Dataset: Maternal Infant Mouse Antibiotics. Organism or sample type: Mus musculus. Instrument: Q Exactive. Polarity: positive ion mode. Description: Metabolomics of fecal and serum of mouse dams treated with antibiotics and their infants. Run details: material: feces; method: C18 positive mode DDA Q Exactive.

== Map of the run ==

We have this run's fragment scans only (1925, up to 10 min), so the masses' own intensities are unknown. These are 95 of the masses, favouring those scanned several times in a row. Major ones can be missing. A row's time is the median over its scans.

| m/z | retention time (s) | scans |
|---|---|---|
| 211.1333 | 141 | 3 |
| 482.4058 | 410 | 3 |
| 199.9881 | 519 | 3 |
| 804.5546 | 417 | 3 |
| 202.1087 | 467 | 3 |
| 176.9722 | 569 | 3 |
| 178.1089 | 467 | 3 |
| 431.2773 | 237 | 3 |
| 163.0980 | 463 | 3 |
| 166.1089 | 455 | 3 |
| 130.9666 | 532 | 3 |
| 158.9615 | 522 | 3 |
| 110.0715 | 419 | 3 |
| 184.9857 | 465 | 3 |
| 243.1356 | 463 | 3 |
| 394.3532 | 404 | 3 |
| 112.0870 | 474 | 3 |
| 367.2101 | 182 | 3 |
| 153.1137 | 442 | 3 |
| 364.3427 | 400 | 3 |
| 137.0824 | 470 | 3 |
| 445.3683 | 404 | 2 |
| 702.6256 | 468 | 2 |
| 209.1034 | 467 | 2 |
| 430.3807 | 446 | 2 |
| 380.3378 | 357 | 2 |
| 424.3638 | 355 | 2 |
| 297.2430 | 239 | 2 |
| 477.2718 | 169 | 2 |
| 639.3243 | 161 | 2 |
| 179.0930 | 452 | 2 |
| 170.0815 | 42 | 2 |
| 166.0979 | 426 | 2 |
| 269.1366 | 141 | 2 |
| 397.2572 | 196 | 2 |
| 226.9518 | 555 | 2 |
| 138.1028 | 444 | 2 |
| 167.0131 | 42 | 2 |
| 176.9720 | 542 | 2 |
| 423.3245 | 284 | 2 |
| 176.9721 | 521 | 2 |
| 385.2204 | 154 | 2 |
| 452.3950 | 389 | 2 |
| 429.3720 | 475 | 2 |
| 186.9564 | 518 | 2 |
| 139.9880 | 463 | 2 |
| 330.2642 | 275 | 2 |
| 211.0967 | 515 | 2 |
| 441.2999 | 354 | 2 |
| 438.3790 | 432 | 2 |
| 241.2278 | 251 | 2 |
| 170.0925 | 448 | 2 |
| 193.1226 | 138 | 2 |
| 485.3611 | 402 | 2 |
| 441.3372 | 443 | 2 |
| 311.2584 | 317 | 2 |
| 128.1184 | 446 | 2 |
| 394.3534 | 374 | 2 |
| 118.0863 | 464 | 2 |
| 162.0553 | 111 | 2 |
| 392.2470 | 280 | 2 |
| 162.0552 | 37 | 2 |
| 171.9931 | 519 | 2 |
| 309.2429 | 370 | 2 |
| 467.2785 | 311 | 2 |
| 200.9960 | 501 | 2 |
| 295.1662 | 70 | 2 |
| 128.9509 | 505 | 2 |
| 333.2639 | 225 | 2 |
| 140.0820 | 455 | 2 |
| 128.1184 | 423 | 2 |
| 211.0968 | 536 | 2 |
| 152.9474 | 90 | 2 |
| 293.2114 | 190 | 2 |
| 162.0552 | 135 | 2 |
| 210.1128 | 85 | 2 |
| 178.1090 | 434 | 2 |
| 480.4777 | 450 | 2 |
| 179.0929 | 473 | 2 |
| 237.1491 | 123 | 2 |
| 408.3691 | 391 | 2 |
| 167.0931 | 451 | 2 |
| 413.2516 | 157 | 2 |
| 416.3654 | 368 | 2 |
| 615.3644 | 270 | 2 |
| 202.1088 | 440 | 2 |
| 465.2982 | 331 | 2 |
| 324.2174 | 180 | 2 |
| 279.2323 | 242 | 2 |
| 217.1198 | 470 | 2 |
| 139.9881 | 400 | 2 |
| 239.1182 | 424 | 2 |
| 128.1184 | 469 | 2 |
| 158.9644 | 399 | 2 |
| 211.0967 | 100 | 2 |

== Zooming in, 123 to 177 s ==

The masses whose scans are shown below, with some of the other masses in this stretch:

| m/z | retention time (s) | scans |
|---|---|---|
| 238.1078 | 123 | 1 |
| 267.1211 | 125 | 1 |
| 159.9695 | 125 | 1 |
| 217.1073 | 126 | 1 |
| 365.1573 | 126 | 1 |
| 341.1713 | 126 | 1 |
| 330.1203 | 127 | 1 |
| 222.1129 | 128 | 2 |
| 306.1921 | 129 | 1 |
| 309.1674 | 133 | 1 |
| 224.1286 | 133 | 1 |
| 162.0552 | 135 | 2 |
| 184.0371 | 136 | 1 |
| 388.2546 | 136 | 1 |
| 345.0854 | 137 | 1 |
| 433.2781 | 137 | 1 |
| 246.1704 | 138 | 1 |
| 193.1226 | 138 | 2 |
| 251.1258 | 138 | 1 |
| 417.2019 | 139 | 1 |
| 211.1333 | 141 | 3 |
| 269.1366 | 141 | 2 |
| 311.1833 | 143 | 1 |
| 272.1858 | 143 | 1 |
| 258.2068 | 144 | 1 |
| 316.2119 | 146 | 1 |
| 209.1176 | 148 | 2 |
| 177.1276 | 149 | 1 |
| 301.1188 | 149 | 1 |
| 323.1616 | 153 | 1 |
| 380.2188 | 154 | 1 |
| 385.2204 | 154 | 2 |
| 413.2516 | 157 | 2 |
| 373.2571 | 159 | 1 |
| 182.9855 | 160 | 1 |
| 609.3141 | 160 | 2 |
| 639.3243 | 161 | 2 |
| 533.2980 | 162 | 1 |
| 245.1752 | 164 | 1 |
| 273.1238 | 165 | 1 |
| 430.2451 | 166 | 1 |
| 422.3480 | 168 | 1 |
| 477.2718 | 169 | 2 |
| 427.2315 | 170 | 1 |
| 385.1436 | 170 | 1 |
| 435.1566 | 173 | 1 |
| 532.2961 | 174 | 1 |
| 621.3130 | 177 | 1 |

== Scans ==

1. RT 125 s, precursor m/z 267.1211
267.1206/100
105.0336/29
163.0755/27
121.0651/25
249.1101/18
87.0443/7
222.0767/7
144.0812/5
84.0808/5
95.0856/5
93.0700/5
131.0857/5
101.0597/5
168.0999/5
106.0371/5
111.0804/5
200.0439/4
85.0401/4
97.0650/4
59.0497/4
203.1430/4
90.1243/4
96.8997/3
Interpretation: Precursor loses H2O to 249.1101. Low-mass fragments fit 144.0812 C10H10N+, 121.0651 C8H9O+, 95.0856 C7H11+, 87.0443 C4H7O2+, 84.0808 C5H10N+. Commonly read as 84.0808 (lysine or pipecolate immonium), though other structures fit. Formula: undetermined. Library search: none.

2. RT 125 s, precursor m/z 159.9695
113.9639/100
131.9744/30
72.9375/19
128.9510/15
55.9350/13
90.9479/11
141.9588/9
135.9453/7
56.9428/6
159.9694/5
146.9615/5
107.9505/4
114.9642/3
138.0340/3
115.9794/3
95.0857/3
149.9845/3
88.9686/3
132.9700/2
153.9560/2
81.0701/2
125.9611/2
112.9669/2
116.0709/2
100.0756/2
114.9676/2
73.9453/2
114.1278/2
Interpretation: Likely inorganic or metal-containing ion.

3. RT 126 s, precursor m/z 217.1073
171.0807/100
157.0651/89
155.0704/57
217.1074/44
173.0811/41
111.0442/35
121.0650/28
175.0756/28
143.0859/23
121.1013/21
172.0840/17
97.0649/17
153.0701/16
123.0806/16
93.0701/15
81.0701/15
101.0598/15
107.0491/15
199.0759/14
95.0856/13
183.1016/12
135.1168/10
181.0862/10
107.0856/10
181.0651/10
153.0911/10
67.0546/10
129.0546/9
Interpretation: Composition C10H17O5+; not identified further. This scan alone may not settle the call.

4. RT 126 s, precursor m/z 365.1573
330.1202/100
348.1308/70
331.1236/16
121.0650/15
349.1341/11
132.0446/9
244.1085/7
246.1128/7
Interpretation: Precursor loses NH3 to 348.1308, H2O + NH3 to 330.1202. Assigned ions: 348.1308 C15H18N5O5+, 330.1202 C15H16N5O4+, 121.0650 C8H9O+. Tentative composition C15H21N6O5+.

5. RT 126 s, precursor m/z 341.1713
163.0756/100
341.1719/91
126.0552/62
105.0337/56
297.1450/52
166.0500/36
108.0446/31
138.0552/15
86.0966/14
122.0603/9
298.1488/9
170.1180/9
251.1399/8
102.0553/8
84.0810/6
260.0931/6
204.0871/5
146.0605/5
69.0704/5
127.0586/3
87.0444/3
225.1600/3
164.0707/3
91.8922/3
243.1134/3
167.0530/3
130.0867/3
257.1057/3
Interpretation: Tentative composition C16H25N2O6+.

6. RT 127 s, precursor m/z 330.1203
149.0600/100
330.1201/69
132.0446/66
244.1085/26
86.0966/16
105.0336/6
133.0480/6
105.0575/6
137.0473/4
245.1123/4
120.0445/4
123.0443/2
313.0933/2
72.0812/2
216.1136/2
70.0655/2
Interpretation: Assigned ions: 244.1085 C13H14N3O2+, 149.0600 C9H9O2+, 132.0446 C8H6NO+, 105.0336 C7H5O+. Tentative composition C15H16N5O4+.

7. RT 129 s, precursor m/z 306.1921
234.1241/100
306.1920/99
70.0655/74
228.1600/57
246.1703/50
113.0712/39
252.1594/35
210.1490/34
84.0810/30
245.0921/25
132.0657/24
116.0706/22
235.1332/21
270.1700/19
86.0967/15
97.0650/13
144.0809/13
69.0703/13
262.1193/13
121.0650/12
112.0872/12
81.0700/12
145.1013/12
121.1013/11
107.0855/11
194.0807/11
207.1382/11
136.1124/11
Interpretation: Precursor loses 2 H2O to 270.1700, 3 H2O to 252.1594, C2H4O2 to 246.1703. C14H28NO6+; most likely C14H27NO6 as [M+H]+. No structure assigned. This scan alone may not settle the call.

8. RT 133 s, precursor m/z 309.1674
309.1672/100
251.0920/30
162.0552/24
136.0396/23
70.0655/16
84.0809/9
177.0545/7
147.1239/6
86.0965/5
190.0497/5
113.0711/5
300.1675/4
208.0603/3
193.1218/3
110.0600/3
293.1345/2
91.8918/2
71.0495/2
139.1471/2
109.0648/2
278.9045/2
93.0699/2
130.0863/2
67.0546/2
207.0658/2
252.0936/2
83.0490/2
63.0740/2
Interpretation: Low-mass fragments fit 147.1239 C5H15N4O+, 113.0711 C5H9N2O+, 86.0965 C5H12N+, 84.0809 C5H10N+, 70.0655 C4H8N+. Commonly read as 86.0965 (leucine or isoleucine immonium), 84.0809 (lysine or pipecolate immonium), 70.0655 (proline immonium), though other structures fit. Formula: undetermined. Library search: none.

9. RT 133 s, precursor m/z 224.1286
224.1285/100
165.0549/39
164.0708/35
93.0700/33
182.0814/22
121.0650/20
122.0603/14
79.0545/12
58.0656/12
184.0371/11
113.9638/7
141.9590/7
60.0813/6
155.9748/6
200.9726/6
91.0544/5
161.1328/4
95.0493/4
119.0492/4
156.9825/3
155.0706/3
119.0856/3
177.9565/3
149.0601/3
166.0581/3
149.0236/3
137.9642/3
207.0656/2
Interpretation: Fragment formulas: 182.0814 C9H12NO3+, 165.0549 C9H9O3+, 164.0708 C9H10NO2+, 122.0603 C7H8NO+, 121.0650 C8H9O+, 93.0700 C7H9+. Composition C12H18NO3+; not identified further.

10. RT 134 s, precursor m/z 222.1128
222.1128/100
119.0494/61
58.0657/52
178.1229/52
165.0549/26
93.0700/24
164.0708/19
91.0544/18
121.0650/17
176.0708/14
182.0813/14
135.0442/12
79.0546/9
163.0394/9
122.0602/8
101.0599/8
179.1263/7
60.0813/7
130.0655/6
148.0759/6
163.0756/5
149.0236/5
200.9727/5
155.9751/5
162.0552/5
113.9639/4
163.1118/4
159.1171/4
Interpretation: Composition C12H16NO3+; not identified further.

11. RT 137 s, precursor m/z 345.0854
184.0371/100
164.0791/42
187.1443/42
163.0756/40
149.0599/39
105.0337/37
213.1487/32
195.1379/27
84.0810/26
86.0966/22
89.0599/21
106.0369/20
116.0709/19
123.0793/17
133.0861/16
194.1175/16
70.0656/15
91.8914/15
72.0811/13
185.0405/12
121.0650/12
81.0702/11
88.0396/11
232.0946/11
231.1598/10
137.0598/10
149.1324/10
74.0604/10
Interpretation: Low-mass fragments fit 133.0861 C6H13O3+, 116.0709 C5H10NO2+, 89.0599 C4H9O2+, 86.0966 C5H12N+, 84.0810 C5H10N+. Commonly read as 133.0861 (polyethylene glycol unit), 89.0599 (polyethylene glycol unit), 86.0966 (leucine or isoleucine immonium), though other structures fit. Formula: undetermined. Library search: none.

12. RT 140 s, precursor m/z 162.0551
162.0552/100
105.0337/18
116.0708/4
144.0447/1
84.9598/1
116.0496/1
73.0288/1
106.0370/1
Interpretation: Composition C9H8NO2+; not identified further.

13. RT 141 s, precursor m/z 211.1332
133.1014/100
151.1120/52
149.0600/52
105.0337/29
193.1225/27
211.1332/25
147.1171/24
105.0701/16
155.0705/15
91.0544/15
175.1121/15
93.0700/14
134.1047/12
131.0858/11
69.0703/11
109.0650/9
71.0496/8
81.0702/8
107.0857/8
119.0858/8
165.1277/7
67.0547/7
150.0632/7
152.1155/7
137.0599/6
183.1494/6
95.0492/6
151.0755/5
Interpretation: Level 3: C12H18O3 | [M+H]+ | Jasmonic acid or isomer | CCC=CCC1C(=O)CCC1CC(=O)O. Class: Lipids and lipid-like molecules > Fatty Acyls.

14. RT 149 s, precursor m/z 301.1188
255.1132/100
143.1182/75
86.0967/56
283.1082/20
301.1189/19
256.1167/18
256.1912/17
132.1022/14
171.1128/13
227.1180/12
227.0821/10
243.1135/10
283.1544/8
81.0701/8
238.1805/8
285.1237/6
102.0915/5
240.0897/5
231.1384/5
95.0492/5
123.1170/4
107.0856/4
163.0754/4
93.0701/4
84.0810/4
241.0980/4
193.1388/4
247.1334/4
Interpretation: Precursor loses H2O to 283.1082, CH2O2 to 255.1132, C2H2O3 to 227.1180. C16H17N2O4+; most likely C16H16N2O4 as [M+H]+. No structure assigned.

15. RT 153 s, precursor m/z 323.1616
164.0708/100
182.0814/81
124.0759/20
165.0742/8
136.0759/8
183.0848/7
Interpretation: Tentative composition C16H23N2O5+.

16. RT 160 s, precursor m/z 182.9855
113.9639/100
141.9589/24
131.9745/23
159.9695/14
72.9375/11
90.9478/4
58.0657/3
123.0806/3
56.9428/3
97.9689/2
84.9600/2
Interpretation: Likely inorganic or metal-containing ion.

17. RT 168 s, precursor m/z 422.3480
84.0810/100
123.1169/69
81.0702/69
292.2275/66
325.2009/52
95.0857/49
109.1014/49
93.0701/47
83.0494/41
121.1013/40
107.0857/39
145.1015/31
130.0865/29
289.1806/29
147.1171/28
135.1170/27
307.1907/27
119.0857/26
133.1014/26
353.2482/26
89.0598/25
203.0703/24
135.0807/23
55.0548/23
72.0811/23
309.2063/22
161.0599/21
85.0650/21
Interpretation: Low-mass fragments fit 123.1169 C9H15+, 109.1014 C8H13+, 95.0857 C7H11+, 84.0810 C5H10N+, 81.0702 C6H9+. Commonly read as 84.0810 (lysine or pipecolate immonium), though other structures fit. Formula candidates: C22H48NO6+ 0.38. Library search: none.

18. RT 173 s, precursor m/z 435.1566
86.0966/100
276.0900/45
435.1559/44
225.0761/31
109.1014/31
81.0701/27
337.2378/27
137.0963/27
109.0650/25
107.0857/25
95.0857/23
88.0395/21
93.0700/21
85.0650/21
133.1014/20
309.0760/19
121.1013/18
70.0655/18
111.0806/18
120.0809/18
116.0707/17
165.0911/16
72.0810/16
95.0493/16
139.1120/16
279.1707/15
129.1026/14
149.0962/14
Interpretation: Low-mass fragments fit 137.0963 C9H13O+, 109.1014 C8H13+, 109.0650 C7H9O+, 86.0966 C5H12N+, 81.0701 C6H9+. Commonly read as 86.0966 (leucine or isoleucine immonium), though other structures fit. Formula: undetermined. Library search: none.

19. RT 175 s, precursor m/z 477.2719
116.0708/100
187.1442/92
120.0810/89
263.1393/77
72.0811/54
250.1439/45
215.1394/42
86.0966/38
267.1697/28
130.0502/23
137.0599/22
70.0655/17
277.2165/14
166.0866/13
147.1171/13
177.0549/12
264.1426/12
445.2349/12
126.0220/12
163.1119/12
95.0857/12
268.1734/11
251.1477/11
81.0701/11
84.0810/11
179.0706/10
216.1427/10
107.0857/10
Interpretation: Tentative composition C24H37N4O6+.

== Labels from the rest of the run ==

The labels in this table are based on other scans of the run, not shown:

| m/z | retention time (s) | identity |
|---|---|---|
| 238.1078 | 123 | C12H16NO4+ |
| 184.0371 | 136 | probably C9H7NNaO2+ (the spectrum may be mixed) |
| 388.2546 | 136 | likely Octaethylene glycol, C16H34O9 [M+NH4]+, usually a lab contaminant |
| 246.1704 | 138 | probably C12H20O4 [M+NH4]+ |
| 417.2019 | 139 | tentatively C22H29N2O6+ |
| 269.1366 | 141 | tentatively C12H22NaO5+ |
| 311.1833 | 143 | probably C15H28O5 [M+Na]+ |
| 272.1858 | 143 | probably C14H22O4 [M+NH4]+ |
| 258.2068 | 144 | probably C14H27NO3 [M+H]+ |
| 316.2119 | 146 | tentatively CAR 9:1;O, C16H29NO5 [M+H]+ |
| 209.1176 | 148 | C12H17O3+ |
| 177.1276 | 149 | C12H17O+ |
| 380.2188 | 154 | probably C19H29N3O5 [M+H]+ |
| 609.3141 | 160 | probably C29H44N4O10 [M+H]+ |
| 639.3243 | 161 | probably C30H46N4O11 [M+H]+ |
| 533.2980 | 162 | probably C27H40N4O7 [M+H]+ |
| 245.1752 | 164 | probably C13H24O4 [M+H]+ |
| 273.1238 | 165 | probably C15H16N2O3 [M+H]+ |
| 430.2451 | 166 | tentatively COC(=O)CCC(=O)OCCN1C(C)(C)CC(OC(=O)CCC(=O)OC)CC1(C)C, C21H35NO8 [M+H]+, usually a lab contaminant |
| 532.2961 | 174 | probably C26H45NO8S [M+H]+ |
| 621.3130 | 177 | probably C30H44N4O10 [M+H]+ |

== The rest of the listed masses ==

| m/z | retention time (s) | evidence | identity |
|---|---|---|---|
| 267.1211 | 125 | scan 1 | unlabelled |
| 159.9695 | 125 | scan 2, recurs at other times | probably an inorganic or metal-containing ion (perhaps background, or a peak's tail) |
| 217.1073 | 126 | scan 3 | probably C10H17O5+ |
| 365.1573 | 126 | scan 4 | tentatively C15H21N6O5+ |
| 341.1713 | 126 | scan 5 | tentatively C16H25N2O6+ |
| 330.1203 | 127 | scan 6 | tentatively C15H16N5O4+ |
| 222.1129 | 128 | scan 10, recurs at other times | C12H16NO3+ (perhaps background, or a peak's tail) |
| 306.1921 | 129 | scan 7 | probably C14H27NO6 [M+H]+ |
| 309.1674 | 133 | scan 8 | unlabelled |
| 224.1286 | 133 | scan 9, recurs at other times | C12H18NO3+ (perhaps background, or a peak's tail) |
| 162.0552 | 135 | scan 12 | C9H8NO2+ |
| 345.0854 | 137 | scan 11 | unlabelled |
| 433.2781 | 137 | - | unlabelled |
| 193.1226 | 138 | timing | probably [M+H-H2O]+ of the molecule that gives 211.1333 (tentatively Jasmonic acid or an isomer) |
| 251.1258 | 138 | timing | probably [M+Na]+ of the molecule that gives 246.1704 (C12H20O4) |
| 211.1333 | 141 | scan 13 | tentatively Jasmonic acid or an isomer, C12H18O3 [M+H]+ |
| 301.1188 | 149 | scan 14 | probably C16H16N2O4 [M+H]+ |
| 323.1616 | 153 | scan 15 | tentatively C16H23N2O5+ |
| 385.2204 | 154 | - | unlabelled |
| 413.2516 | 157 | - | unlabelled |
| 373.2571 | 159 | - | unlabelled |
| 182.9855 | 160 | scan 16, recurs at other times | probably an inorganic or metal-containing ion (perhaps background, or a peak's tail) |
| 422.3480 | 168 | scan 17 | unlabelled |
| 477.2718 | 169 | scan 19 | tentatively C24H37N4O6+ |
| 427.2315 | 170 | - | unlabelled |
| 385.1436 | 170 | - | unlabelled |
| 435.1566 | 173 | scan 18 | unlabelled |

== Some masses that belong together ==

- At 138 s, 2 masses probably come from one molecule, C12H20O4: 246.1704 [M+NH4]+ and 251.1258 [M+Na]+.
- At 141 s, 2 masses probably come from one molecule, tentatively Jasmonic acid or an isomer (C12H18O3): 211.1333 [M+H]+ and 193.1226 [M+H-H2O]+.